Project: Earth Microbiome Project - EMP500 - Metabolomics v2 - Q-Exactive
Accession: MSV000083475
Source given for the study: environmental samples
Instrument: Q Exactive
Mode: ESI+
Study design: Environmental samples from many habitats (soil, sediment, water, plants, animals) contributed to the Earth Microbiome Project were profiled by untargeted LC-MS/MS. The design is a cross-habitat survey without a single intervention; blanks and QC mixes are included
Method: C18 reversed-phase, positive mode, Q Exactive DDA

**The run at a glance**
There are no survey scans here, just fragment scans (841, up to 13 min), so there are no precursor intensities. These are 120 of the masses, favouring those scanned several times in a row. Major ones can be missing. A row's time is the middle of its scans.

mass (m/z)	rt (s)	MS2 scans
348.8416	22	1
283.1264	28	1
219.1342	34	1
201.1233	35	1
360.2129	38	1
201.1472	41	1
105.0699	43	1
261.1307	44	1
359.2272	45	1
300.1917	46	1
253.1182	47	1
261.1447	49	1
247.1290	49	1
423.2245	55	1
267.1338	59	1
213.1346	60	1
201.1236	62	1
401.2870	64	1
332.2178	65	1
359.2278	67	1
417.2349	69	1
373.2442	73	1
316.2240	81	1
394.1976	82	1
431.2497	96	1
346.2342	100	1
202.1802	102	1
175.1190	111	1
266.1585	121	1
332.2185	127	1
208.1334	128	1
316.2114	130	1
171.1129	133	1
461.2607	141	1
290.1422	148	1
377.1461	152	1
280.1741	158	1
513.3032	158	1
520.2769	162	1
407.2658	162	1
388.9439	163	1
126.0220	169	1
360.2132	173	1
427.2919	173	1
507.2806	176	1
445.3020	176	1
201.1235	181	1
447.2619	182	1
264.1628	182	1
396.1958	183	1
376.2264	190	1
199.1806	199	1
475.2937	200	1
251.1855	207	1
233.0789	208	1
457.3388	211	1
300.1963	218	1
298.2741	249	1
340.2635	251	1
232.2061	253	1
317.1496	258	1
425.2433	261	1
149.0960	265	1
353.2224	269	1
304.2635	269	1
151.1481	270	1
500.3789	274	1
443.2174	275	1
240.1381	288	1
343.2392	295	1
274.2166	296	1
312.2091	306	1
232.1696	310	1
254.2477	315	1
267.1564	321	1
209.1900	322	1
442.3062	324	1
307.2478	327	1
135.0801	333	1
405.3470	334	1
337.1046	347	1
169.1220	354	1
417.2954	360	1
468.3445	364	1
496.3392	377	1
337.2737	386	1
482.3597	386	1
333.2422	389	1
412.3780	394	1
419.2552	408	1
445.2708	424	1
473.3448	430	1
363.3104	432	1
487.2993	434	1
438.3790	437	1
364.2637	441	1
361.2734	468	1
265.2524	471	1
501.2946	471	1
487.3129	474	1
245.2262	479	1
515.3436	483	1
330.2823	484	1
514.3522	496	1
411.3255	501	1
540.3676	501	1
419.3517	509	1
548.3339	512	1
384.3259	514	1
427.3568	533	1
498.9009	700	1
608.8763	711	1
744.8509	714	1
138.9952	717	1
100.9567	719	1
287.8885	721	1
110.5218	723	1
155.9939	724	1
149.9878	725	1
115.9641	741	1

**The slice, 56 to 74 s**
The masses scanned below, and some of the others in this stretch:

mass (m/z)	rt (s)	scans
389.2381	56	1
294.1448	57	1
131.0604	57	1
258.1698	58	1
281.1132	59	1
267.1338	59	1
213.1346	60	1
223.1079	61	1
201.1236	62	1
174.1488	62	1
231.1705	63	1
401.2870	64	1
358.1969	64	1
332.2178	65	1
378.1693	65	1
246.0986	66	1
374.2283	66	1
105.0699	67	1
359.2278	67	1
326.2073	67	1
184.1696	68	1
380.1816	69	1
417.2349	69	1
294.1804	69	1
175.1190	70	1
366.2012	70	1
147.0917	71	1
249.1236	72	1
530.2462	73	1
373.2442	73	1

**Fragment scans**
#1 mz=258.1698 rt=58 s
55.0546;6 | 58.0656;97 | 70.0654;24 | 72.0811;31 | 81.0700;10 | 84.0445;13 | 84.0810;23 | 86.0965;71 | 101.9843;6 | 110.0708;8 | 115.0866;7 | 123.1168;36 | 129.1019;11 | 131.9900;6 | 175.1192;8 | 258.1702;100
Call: Likely formula C13H23NO4 ([M+H]+, ion C13H24NO4+).
Annotated peaks: 55.0546 C4H7+; 58.0656 C3H8N+; 70.0654 C4H8N+ loss of C9H16O4; 72.0811 C4H10N+ loss of C9H14O4; 81.0700 C6H9+ loss of C7H15NO4; 84.0445 C4H6NO+ loss of C9H18O3; 84.0810 C5H10N+ loss of C8H14O4; 86.0965 C5H12N+ loss of C8H12O4; 123.1168 C9H15+ loss of C4H9NO4; 258.1702 precursor
Structure candidates for C13H23NO4 [M+H]+, most likely first: 4-oxo-4-(2,2,6,6-tetramethylpiperidin-4-yl)oxybutanoic acid, CC1(C)CC(OC(=O)CCC(=O)O)CC(C)(C)N1, p=49%; 4-oxo-4-(1,5,6,6-tetramethylpiperidin-2-yl)oxybutanoic acid, CC1CCC(OC(=O)CCC(=O)O)N(C)C1(C)C, p=4%; COC(=O)CC(=O)OC1CC(C)(C)NC(C)(C)C1, p=4%; 4-oxo-4-(2,2,3,3-tetramethylpiperidin-1-yl)oxybutanoic acid, CC1(C)CCCN(OC(=O)CCC(=O)O)C1(C)C, p=4%; other, p=39%

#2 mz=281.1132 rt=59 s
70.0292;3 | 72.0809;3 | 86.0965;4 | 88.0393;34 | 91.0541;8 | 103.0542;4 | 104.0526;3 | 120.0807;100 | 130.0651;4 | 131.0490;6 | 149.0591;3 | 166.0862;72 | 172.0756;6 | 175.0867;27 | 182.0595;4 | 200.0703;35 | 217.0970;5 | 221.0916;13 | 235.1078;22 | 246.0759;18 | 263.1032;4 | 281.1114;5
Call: Asp-Phe, C13H16N2O5, [M+H]+, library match (level 2). SMILES NC(CC(=O)O)C(O)=NC(Cc1ccccc1)C(=O)O.
Annotated peaks: 70.0292 C3H4NO+; 88.0393 C3H6NO2+ loss of C10H11NO3; 91.0541 C7H7+ benzyl/tropylium; 103.0542 C8H7+ loss of C5H10N2O5; 120.0807 C8H10N+ phenylalanine immonium; 130.0651 C9H8N+ loss of C4H9NO5; 131.0490 C9H7O+ loss of C4H10N2O4; 149.0591 C9H9O2+ (*C(Cc1ccccc1)C(=O)O); 166.0862 C9H12NO2+ loss of C4H5NO3; 172.0756 C11H10NO+ loss of C2H7NO4; 175.0867 C10H11N2O+ loss of C3H6O4; 182.0595 C12H8NO+; 200.0703 C12H10NO2+; 217.0970 C12H13N2O2+ loss of CH2O2 + H2O; 221.0916 C11H13N2O3+ (*C(N)C(O)=NC(Cc1ccccc1)C(=O)O); 235.1078 C12H15N2O3+ loss of CH2O2; 246.0759 C13H12NO4+ loss of H2O + NH3; 263.1032 C13H15N2O4+ loss of H2O; 281.1114 precursor

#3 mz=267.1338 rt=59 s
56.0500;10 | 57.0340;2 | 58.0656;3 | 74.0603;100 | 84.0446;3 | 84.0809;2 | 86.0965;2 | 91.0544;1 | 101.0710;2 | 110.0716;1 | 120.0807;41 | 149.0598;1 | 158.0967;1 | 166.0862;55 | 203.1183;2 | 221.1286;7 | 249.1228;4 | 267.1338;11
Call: H-Thr-Phe-OH, C13H18N2O4, [M+H]+, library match (level 2). SMILES CC(O)C(N)C(=O)NC(Cc1ccccc1)C(=O)O.
Annotated peaks: 56.0500 C3H6N+; 57.0340 C3H5O+; 58.0656 C3H8N+; 74.0603 C3H8NO+ loss of C10H11NO3; 84.0446 C4H6NO+ loss of C9H13NO3; 84.0809 C5H10N+ loss of C8H9NO4; 86.0965 C5H12N+ loss of C8H7NO4; 91.0544 C7H7+ benzyl/tropylium; 101.0710 C4H9N2O+ loss of C9H10O3; 120.0807 C8H10N+ phenylalanine immonium; 149.0598 C9H9O2+ (*C(Cc1ccccc1)C(=O)O); 158.0967 C11H12N+ loss of C2H7NO4; 166.0862 C9H12NO2+ (*NC(Cc1ccccc1)C(=O)O); 203.1183 C12H15N2O+ loss of CH2O2 + H2O; 221.1286 C12H17N2O2+ loss of CH2O2; 249.1228 C13H17N2O3+ loss of H2O; 267.1338 precursor

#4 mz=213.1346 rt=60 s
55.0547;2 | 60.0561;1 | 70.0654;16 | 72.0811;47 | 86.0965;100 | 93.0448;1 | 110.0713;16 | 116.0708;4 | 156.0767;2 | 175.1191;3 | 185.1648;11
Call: Composition C9H17N4O2+; not identified further.
Annotated peaks: 70.0654 C4H8N+ loss of C5H9N3O2; 72.0811 C4H10N+ loss of C5H7N3O2; 86.0965 C5H12N+ loss of C4H5N3O2; 110.0713 C5H8N3+ loss of C4H9NO2; 116.0708 C5H10NO2+ loss of C4H7N3
Structure candidates for C9H16N4O2 [M+H]+, most likely first: N=C(N)NCCCCNC(=O)C=CC=O (in silico), p=15%; other, p=85%

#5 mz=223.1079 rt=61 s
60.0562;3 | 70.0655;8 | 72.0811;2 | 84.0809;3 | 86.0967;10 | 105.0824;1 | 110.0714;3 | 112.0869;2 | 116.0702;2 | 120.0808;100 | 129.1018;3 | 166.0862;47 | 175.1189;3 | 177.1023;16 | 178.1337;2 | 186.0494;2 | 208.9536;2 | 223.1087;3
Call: [M+H]+ of C11H14N2O3: Glycyl-phenylalanine, NCC(=O)NC(Cc1ccccc1)C(=O)O, or an isomer much like it.
Annotated peaks: 70.0655 C4H8N+ loss of C7H7NO3; 86.0967 C5H12N+ loss of C6H3NO3; 120.0808 C8H10N+ loss of C3H5NO3; 166.0862 C9H12NO2+ loss of C2H3NO; 177.1023 C10H13N2O+ loss of CH2O2; 223.1087 precursor

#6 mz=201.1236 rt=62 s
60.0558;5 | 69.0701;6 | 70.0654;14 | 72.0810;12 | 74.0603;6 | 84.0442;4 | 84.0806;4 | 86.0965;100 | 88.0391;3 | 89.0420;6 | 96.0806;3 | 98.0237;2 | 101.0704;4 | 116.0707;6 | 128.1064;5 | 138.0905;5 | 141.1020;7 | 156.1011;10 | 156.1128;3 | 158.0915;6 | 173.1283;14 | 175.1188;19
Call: Composition C9H17N2O3+; not identified further.
Annotated peaks: 69.0701 C5H9+ loss of C4H8N2O3; 70.0654 C4H8N+ loss of C5H9NO3; 72.0810 C4H10N+ loss of C5H7NO3; 74.0603 C3H8NO+ loss of C6H9NO2; 84.0442 C4H6NO+ loss of C5H11NO2; 84.0806 C5H10N+ loss of C4H7NO3; 86.0965 C5H12N+ loss of C4H5NO3; 101.0704 C4H9N2O+ loss of C5H8O2; 116.0707 C5H10NO2+ loss of C4H7NO; 128.1064 C7H14NO+ loss of C2H3NO2; 138.0905 C8H12NO+ loss of CH5NO2; 141.1020 C7H13N2O+ loss of C2H4O2; 156.1011 C8H14NO2+ loss of CH3NO; 173.1283 C8H17N2O2+ loss of CO
Structure candidates, most likely first: isoleucylserine, CCC(C)C(N)C(=O)NC(CO)C(=O)O as [M+H-H2O]+, p=6%; CC(C)CC1N=C(O)C(CO)N=C1O as [M+H]+, p=5%; Leu-Ser, CC(C)CC(N)C(=O)NC(CO)C(=O)O as [M+H-H2O]+, p=4%; other, p=85%

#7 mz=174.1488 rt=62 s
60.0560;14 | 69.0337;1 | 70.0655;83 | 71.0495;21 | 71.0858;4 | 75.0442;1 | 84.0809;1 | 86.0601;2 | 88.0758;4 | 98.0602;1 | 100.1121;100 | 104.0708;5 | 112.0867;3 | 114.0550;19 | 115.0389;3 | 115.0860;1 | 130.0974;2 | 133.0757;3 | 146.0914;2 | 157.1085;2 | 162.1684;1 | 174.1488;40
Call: Likely formula C9H19NO2 ([M+H]+, ion C9H20NO2+).
Annotated peaks: 70.0655 C4H8N+ loss of C5H12O2; 71.0495 C4H7O+ loss of C5H13NO; 71.0858 C5H11+ loss of C4H9NO2; 100.1121 C6H14N+ loss of C3H6O2; 104.0708 C4H10NO2+ loss of C5H10; 174.1488 precursor

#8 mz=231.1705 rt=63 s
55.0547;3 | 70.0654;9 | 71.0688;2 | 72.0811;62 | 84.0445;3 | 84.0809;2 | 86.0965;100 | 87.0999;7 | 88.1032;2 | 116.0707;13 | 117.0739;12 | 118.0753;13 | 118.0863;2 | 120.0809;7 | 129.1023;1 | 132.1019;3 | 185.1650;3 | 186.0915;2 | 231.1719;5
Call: Likely formula C11H22N2O3 ([M+H]+, ion C11H23N2O3+).
Annotated peaks: 70.0654 C4H8N+ loss of C7H15NO3; 72.0811 C4H10N+ loss of C7H13NO3; 86.0965 C5H12N+ loss of C6H11NO3; 116.0707 C5H10NO2+ loss of C6H13NO; 120.0809 C8H10N+; 231.1719 precursor

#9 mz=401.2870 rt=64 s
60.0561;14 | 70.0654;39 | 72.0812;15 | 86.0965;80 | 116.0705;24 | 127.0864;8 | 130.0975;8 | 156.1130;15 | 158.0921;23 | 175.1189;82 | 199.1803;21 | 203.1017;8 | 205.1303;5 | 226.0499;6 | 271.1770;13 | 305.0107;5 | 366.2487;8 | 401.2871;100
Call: [M+H]+ of C18H36N6O4: isoleucylleucylarginine, CCC(C)C(N)C(=O)NC(CC(C)C)C(=O)NC(CCCN=C(N)N)C(=O)O, or an isomer much like it.
Annotated peaks: 70.0654 C4H8N+; 72.0812 C4H10N+; 86.0965 C5H12N+; 116.0705 C5H10NO2+; 127.0864 C6H11N2O+; 130.0975 C5H12N3O+; 156.1130 C7H14N3O+; 158.0921 C6H12N3O2+; 175.1189 C6H15N4O2+; 199.1803 C11H23N2O+; 205.1303 C7H17N4O3+ loss of C11H20N2O; 271.1770 C12H23N4O3+ loss of C6H14N2O; 366.2487 C18H32N5O3+ loss of H2O + NH3; 401.2871 precursor

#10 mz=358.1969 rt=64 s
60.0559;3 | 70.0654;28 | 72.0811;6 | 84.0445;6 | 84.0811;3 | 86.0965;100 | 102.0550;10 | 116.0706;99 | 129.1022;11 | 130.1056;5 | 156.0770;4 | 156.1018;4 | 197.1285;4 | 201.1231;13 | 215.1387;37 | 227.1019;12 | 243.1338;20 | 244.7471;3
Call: Tentatively Ile-Glu-Pro, CCC(C)C(N)C(=O)NC(CCC(=O)O)C(=O)N1CCCC1C(=O)O or a related isomer (C16H27N3O6, [M+H]+).
Annotated peaks: 70.0654 C4H8N+; 72.0811 C4H10N+; 84.0445 C4H6NO+; 86.0965 C5H12N+; 102.0550 C4H8NO2+; 116.0706 C5H10NO2+; 129.1022 C6H13N2O+; 201.1231 C9H17N2O3+ loss of C7H11NO3; 215.1387 C10H19N2O3+ loss of C6H9NO3; 227.1019 C10H15N2O4+ loss of C6H13NO2; 243.1338 C11H19N2O4+ loss of C5H9NO2
Structure candidates for C16H27N3O6 [M+H]+, most likely first: Ile-Glu-Pro, CCC(C)C(N)C(=O)NC(CCC(=O)O)C(=O)N1CCCC1C(=O)O, p=26%; Leu-Glu-Pro, CC(C)CC(N)C(=O)NC(CCC(=O)O)C(=O)N1CCCC1C(=O)O, p=8%; other, p=66%

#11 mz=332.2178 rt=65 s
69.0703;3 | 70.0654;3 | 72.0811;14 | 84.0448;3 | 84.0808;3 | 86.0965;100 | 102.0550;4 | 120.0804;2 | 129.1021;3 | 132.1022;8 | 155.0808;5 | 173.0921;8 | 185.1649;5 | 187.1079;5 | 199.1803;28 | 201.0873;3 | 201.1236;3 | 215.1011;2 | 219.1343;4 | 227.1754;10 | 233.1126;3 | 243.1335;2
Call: Likely formula C15H29N3O5 ([M+H]+, ion C15H30N3O5+).
Annotated peaks: 72.0811 C4H10N+; 86.0965 C5H12N+; 102.0550 C4H8NO2+; 132.1022 C6H14NO2+; 155.0808 C7H11N2O2+ loss of C8H19NO3; 173.0921 C7H13N2O3+ loss of C8H17NO2; 185.1649 C10H21N2O+ loss of C5H9NO4; 187.1079 C8H15N2O3+ loss of C7H15NO2; 199.1803 C11H23N2O+ loss of C4H7NO4; 227.1754 C12H23N2O2+ loss of C3H7NO3
Structure candidates for C15H29N3O5 [M+H]+, most likely first: Ile-Ile-Ser, CCC(C)C(N)C(=O)NC(C(=O)NC(CO)C(=O)O)C(C)CC, p=9%; Ile-Leu-Ser, CCC(C)C(N)C(=O)NC(CC(C)C)C(=O)NC(CO)C(=O)O, p=8%; Leu-Ile-Ser, CCC(C)C(NC(=O)C(N)CC(C)C)C(=O)NC(CO)C(=O)O, p=7%; Leu-Leu-Ser, CC(C)CC(N)C(=O)NC(CC(C)C)C(=O)NC(CO)C(=O)O, p=5%; other, p=71%

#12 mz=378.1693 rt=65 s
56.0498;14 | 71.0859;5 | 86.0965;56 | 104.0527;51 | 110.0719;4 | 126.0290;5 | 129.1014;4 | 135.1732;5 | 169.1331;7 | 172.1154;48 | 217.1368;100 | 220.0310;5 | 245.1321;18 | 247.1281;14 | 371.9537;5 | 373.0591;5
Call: Tentatively Met-Leu-Asp, CSCCC(N)C(=O)NC(CC(C)C)C(=O)NC(CC(=O)O)C(=O)O or a related isomer (C15H27N3O6S, [M+H]+).
Annotated peaks: 56.0498 C3H6N+; 71.0859 C5H11+; 86.0965 C5H12N+; 104.0527 C4H10NS+; 110.0719 C5H8N3+; 126.0290 C4H4N3O2+; 129.1014 C6H13N2O+; 169.1331 C9H17N2O+; 172.1154 C9H18NS+; 217.1368 C10H21N2OS+ loss of C5H7NO5; 245.1321 C11H21N2O2S+ loss of C4H7NO4; 247.1281 C10H19N2O5+ loss of C5H9NOS
Structure candidates for C15H27N3O6S [M+H]+, most likely first: Met-Leu-Asp, CSCCC(N)C(=O)NC(CC(C)C)C(=O)NC(CC(=O)O)C(=O)O, p=13%; Met-Ile-Asp, CCC(C)C(NC(=O)C(N)CCSC)C(=O)NC(CC(=O)O)C(=O)O, p=6%; other, p=81%

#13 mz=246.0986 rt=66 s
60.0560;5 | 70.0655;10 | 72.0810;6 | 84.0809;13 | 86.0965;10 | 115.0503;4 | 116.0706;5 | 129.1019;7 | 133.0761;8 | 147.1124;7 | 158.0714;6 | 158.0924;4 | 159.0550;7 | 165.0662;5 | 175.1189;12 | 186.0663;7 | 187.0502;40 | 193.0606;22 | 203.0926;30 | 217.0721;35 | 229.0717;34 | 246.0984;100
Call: [M+H]+ of C11H11N5O2; best candidate, uncertain: N=C1NC(=O)C(=C2CCNC(=O)c3[nH]ccc32)N1.
Annotated peaks: 70.0655 C4H8N+ loss of C7H4N4O2; 115.0503 C4H7N2O2+ loss of C7H5N3; 133.0761 C8H9N2+ loss of C3H3N3O2; 158.0714 C9H8N3+ loss of C2H4N2O2; 159.0550 C9H7N2O+ loss of C2H5N3O; 165.0662 C8H9N2O2+ loss of C3H3N3; 186.0663 C10H8N3O+ loss of CH4N2O; 187.0502 C10H7N2O2+ loss of CH5N3; 203.0926 C10H11N4O+ loss of HNCO; 217.0721 C10H9N4O2+ loss of CH3N; 229.0717 C11H9N4O2+ loss of NH3; 246.0984 precursor
Structure candidates for C11H11N5O2 [M+H]+, most likely first: N=C1NC(=O)C(=C2CCNC(=O)c3[nH]ccc32)N1, p=56%; NC1=NC(=C2CNC(=O)c3[nH]ccc3C2)C(=O)N1, p=6%; other, p=38%

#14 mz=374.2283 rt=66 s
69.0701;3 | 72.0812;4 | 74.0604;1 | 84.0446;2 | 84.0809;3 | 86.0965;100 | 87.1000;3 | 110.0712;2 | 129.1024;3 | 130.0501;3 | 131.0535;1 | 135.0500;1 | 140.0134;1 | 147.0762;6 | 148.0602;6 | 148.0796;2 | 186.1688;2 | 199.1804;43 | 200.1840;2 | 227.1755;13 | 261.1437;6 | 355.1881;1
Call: Tentatively Ile-Ile-Glu, CCC(C)C(N)C(=O)NC(C(=O)NC(CCC(=O)O)C(=O)O)C(C)CC or a related isomer (C17H31N3O6, [M+H]+).
Annotated peaks: 86.0965 C5H12N+; 147.0762 C5H11N2O3+; 148.0602 C5H10NO4+; 199.1804 C11H23N2O+ loss of C6H9NO5; 227.1755 C12H23N2O2+ loss of C5H9NO4; 261.1437 C11H21N2O5+ loss of C6H11NO
Structure candidates for C17H31N3O6 [M+H]+, most likely first: Ile-Ile-Glu, CCC(C)C(N)C(=O)NC(C(=O)NC(CCC(=O)O)C(=O)O)C(C)CC, p=16%; Leu-Leu-Glu, CC(C)CC(N)C(=O)NC(CC(C)C)C(=O)NC(CCC(=O)O)C(=O)O, p=10%; Ile-Leu-Glu, CCC(C)C(N)C(=O)NC(CC(C)C)C(=O)NC(CCC(=O)O)C(=O)O, p=7%; Leu-Ile-Glu, CCC(C)C(NC(=O)C(N)CC(C)C)C(=O)NC(CCC(=O)O)C(=O)O, p=5%; other, p=62%

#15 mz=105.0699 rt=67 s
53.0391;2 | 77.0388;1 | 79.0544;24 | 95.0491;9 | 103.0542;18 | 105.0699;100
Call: Composition C8H9+; not identified further.

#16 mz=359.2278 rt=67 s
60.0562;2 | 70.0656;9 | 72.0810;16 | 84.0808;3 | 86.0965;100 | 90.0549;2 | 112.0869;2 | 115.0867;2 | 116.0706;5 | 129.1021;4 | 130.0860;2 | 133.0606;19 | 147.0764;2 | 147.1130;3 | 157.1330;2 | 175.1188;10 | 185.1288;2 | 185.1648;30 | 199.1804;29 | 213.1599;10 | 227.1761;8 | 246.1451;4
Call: Likely formula C16H30N4O5 ([M+H]+, ion C16H31N4O5+). Likely class: Polypeptides.
Annotated peaks: 70.0656 C4H8N+; 72.0810 C4H10N+; 86.0965 C5H12N+; 116.0706 C5H10NO2+; 133.0606 C4H9N2O3+; 175.1188 C6H15N4O2+ loss of C10H16O3; 185.1648 C10H21N2O+ loss of C6H10N2O4; 199.1804 C11H23N2O+ loss of C5H8N2O4; 213.1599 C11H21N2O2+ loss of C5H10N2O3; 227.1761 C12H23N2O2+ loss of C4H8N2O3

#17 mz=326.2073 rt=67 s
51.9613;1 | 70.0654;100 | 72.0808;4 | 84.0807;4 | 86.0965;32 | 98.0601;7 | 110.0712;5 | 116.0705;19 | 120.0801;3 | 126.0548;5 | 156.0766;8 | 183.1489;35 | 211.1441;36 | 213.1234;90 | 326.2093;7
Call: Tentatively Ile-Pro-Pro, CCC(C)C(N)C(=O)N1CCCC1C(=O)N1CCCC1C(=O)O or a related isomer (C16H27N3O4, [M+H]+).
Annotated peaks: 70.0654 C4H8N+; 86.0965 C5H12N+; 98.0601 C5H8NO+; 110.0712 C5H8N3+; 116.0705 C5H10NO2+; 126.0548 C6H8NO2+; 156.0766 C6H10N3O2+ loss of C10H18O2; 183.1489 C10H19N2O+ loss of C6H9NO3; 211.1441 C11H19N2O2+ loss of C5H9NO2; 213.1234 C10H17N2O3+ loss of C6H11NO; 326.2093 precursor

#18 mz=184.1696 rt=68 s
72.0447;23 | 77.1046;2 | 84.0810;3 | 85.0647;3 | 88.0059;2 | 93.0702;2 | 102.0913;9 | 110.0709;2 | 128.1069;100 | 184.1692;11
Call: Likely formula C11H21NO ([M+H]+, ion C11H22NO+).
Annotated peaks: 72.0447 C3H6NO+ loss of C8H16; 102.0913 C5H12NO+ loss of C6H10; 128.1069 C7H14NO+ loss of C4H8; 184.1692 precursor

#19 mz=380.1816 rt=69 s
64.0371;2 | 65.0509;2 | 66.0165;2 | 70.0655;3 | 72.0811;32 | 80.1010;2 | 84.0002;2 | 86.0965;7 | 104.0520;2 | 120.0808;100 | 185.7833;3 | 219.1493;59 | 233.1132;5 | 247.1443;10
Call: Tentatively Val-Phe-Asp, CC(C)C(N)C(=O)NC(Cc1ccccc1)C(=O)NC(CC(=O)O)C(=O)O or a related isomer (C18H25N3O6, [M+H]+).
Annotated peaks: 72.0811 C4H10N+; 86.0965 C5H12N+; 120.0808 C8H10N+; 219.1493 C13H19N2O+ loss of C5H7NO5; 233.1132 C9H17N2O5+ loss of C9H9NO; 247.1443 C14H19N2O2+ loss of C4H7NO4

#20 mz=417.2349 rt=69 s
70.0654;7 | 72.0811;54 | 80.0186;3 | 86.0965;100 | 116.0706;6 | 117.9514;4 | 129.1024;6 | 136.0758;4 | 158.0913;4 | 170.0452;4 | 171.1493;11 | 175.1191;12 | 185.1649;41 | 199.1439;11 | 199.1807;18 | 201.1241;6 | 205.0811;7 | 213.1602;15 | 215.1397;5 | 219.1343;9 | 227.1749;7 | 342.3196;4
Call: Likely formula C18H32N4O7 ([M+H]+, ion C18H33N4O7+). Likely class: Polypeptides.
Annotated peaks: 70.0654 C4H8N+; 72.0811 C4H10N+; 86.0965 C5H12N+; 116.0706 C5H10NO2+; 129.1024 C6H13N2O+; 136.0758 C8H10NO+; 171.1493 C9H19N2O+; 175.1191 C6H15N4O2+; 185.1649 C10H21N2O+; 199.1439 C10H19N2O2+; 199.1807 C11H23N2O+; 201.1241 C9H17N2O3+; 205.0811 C7H13N2O5+; 213.1602 C11H21N2O2+; 215.1397 C10H19N2O3+; 219.1343 C9H19N2O4+ loss of C9H14N2O3; 227.1749 C12H23N2O2+ loss of C6H10N2O5

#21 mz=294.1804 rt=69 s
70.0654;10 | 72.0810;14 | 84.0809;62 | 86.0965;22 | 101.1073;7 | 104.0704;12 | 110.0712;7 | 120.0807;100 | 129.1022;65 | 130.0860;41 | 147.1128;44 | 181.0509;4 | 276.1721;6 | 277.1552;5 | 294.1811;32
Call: Likely phenylalanyllysine, NCCCCC(NC(=O)C(N)Cc1ccccc1)C(=O)O or a close isomer (C15H23N3O3, [M+H]+).
Annotated peaks: 70.0654 C4H8N+; 72.0810 C4H10N+; 84.0809 C5H10N+; 86.0965 C5H12N+; 101.1073 C5H13N2+ loss of C10H11NO3; 104.0704 C4H10NO2+ loss of C11H14N2O; 110.0712 C5H8N3+ loss of C10H16O3; 120.0807 C8H10N+ loss of C7H14N2O3; 129.1022 C6H13N2O+ loss of C9H11NO2; 130.0860 C6H12NO2+ loss of C9H12N2O; 147.1128 C6H15N2O2+ loss of C9H9NO; 277.1552 C15H21N2O3+ loss of NH3; 294.1811 precursor

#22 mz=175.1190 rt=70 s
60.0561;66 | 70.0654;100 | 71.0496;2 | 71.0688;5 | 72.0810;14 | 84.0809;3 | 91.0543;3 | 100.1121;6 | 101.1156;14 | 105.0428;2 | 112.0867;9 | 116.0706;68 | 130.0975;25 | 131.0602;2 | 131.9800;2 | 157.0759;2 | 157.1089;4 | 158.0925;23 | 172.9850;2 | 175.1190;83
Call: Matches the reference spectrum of Arginine. Formula C6H14N4O2, ion [M+H]+, structure C(CN=C(N)N)CC(N)C(=O)O.
Annotated peaks: 70.0654 C4H8N+ loss of C2H7N3O2; 72.0810 C4H10N+ loss of C2H5N3O2; 112.0867 C5H10N3+ loss of CH5NO2; 116.0706 C5H10NO2+ (*CCCC(N)C(=O)O); 130.0975 C5H12N3O+ loss of CH3NO; 157.1089 C6H13N4O+ loss of H2O; 158.0925 C6H12N3O2+ loss of NH3; 175.1190 precursor

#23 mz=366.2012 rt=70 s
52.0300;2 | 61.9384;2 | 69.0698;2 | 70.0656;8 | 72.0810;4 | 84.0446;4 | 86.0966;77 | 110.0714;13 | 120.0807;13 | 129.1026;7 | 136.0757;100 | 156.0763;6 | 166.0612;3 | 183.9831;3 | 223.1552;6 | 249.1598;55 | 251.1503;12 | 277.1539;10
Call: Tentatively Tyr-Leu-Ala, CC(C)CC(NC(=O)C(N)Cc1ccc(O)cc1)C(=O)NC(C)C(=O)O or a related isomer (C18H27N3O5, [M+H]+).
Annotated peaks: 70.0656 C4H8N+; 86.0966 C5H12N+; 110.0714 C5H8N3+; 120.0807 C8H10N+; 129.1026 C6H13N2O+; 136.0757 C8H10NO+; 156.0763 C6H10N3O2+; 249.1598 C14H21N2O2+ loss of C4H7NO3; 277.1539 C15H21N2O3+ loss of C3H7NO2
Structure candidates for C18H27N3O5 [M+H]+, most likely first: Tyr-Leu-Ala, CC(C)CC(NC(=O)C(N)Cc1ccc(O)cc1)C(=O)NC(C)C(=O)O, p=8%; Tyr-Ile-Ala, CCC(C)C(NC(=O)C(N)Cc1ccc(O)cc1)C(=O)NC(C)C(=O)O, p=3%; other, p=89%

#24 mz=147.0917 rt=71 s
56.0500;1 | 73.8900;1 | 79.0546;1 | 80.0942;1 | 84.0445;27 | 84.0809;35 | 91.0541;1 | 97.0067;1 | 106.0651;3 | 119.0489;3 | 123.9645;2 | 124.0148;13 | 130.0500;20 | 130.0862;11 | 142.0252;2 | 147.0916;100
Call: Composition C9H11N2+; not identified further. This ion alone may not settle the call.

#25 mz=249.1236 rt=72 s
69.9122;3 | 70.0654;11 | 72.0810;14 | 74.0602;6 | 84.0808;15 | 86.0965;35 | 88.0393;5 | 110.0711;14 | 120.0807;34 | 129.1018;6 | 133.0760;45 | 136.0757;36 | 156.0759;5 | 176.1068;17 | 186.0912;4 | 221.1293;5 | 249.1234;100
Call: Best ion formula, uncertain: C13H17N2O3+.
Annotated peaks: 70.0654 C4H8N+ loss of C9H9NO3; 72.0810 C4H10N+ loss of C9H7NO3; 74.0602 C3H8NO+ loss of C10H9NO2; 84.0808 C5H10N+ loss of C8H7NO3; 86.0965 C5H12N+ loss of C8H5NO3; 88.0393 C3H6NO2+ loss of C10H11NO; 120.0807 C8H10N+ loss of C5H7NO3; 129.1018 C6H13N2O+ loss of C7H4O2; 133.0760 C8H9N2+ loss of C5H8O3; 136.0757 C8H10NO+ loss of C5H7NO2; 176.1068 C11H14NO+ loss of C2H3NO2; 186.0912 C12H12NO+ loss of CH5NO2; 221.1293 C12H17N2O2+ loss of CO; 249.1234 precursor

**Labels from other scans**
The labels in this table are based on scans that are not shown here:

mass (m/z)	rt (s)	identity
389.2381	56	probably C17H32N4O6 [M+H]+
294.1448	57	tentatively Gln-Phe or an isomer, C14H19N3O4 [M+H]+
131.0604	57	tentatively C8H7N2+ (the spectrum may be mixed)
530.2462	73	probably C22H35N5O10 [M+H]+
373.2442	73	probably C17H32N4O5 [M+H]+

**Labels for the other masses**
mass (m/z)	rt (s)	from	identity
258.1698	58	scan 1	probably C13H23NO4 [M+H]+
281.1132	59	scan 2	putatively Asp-Phe, C13H16N2O5 [M+H]+
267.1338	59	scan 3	putatively H-Thr-Phe-OH, C13H18N2O4 [M+H]+
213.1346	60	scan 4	C9H17N4O2+
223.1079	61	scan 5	Glycyl-phenylalanine or an isomer, C11H14N2O3 [M+H]+
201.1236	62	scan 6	C9H17N2O3+
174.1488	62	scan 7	probably C9H19NO2 [M+H]+
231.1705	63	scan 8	probably C11H22N2O3 [M+H]+
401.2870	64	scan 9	isoleucylleucylarginine or an isomer, C18H36N6O4 [M+H]+
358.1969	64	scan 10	tentatively Ile-Glu-Pro or an isomer, C16H27N3O6 [M+H]+
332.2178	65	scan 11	probably C15H29N3O5 [M+H]+
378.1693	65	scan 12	tentatively Met-Leu-Asp or an isomer, C15H27N3O6S [M+H]+
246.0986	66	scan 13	tentatively N=C1NC(=O)C(=C2CCNC(=O)c3[nH]ccc32)N1, C11H11N5O2 [M+H]+
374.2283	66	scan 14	tentatively Ile-Ile-Glu or an isomer, C17H31N3O6 [M+H]+
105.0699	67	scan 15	probably C8H9+
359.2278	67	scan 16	probably C16H30N4O5 [M+H]+
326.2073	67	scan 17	tentatively Ile-Pro-Pro or an isomer, C16H27N3O4 [M+H]+
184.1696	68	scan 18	probably C11H21NO [M+H]+
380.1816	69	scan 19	tentatively Val-Phe-Asp or an isomer, C18H25N3O6 [M+H]+
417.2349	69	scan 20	probably C18H32N4O7 [M+H]+
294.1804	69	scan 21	likely phenylalanyllysine or an isomer, C15H23N3O3 [M+H]+
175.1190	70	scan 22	putatively Arginine, C6H14N4O2 [M+H]+
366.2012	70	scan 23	tentatively Tyr-Leu-Ala or an isomer, C18H27N3O5 [M+H]+
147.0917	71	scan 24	probably C9H11N2+
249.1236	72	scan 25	tentatively C13H17N2O3+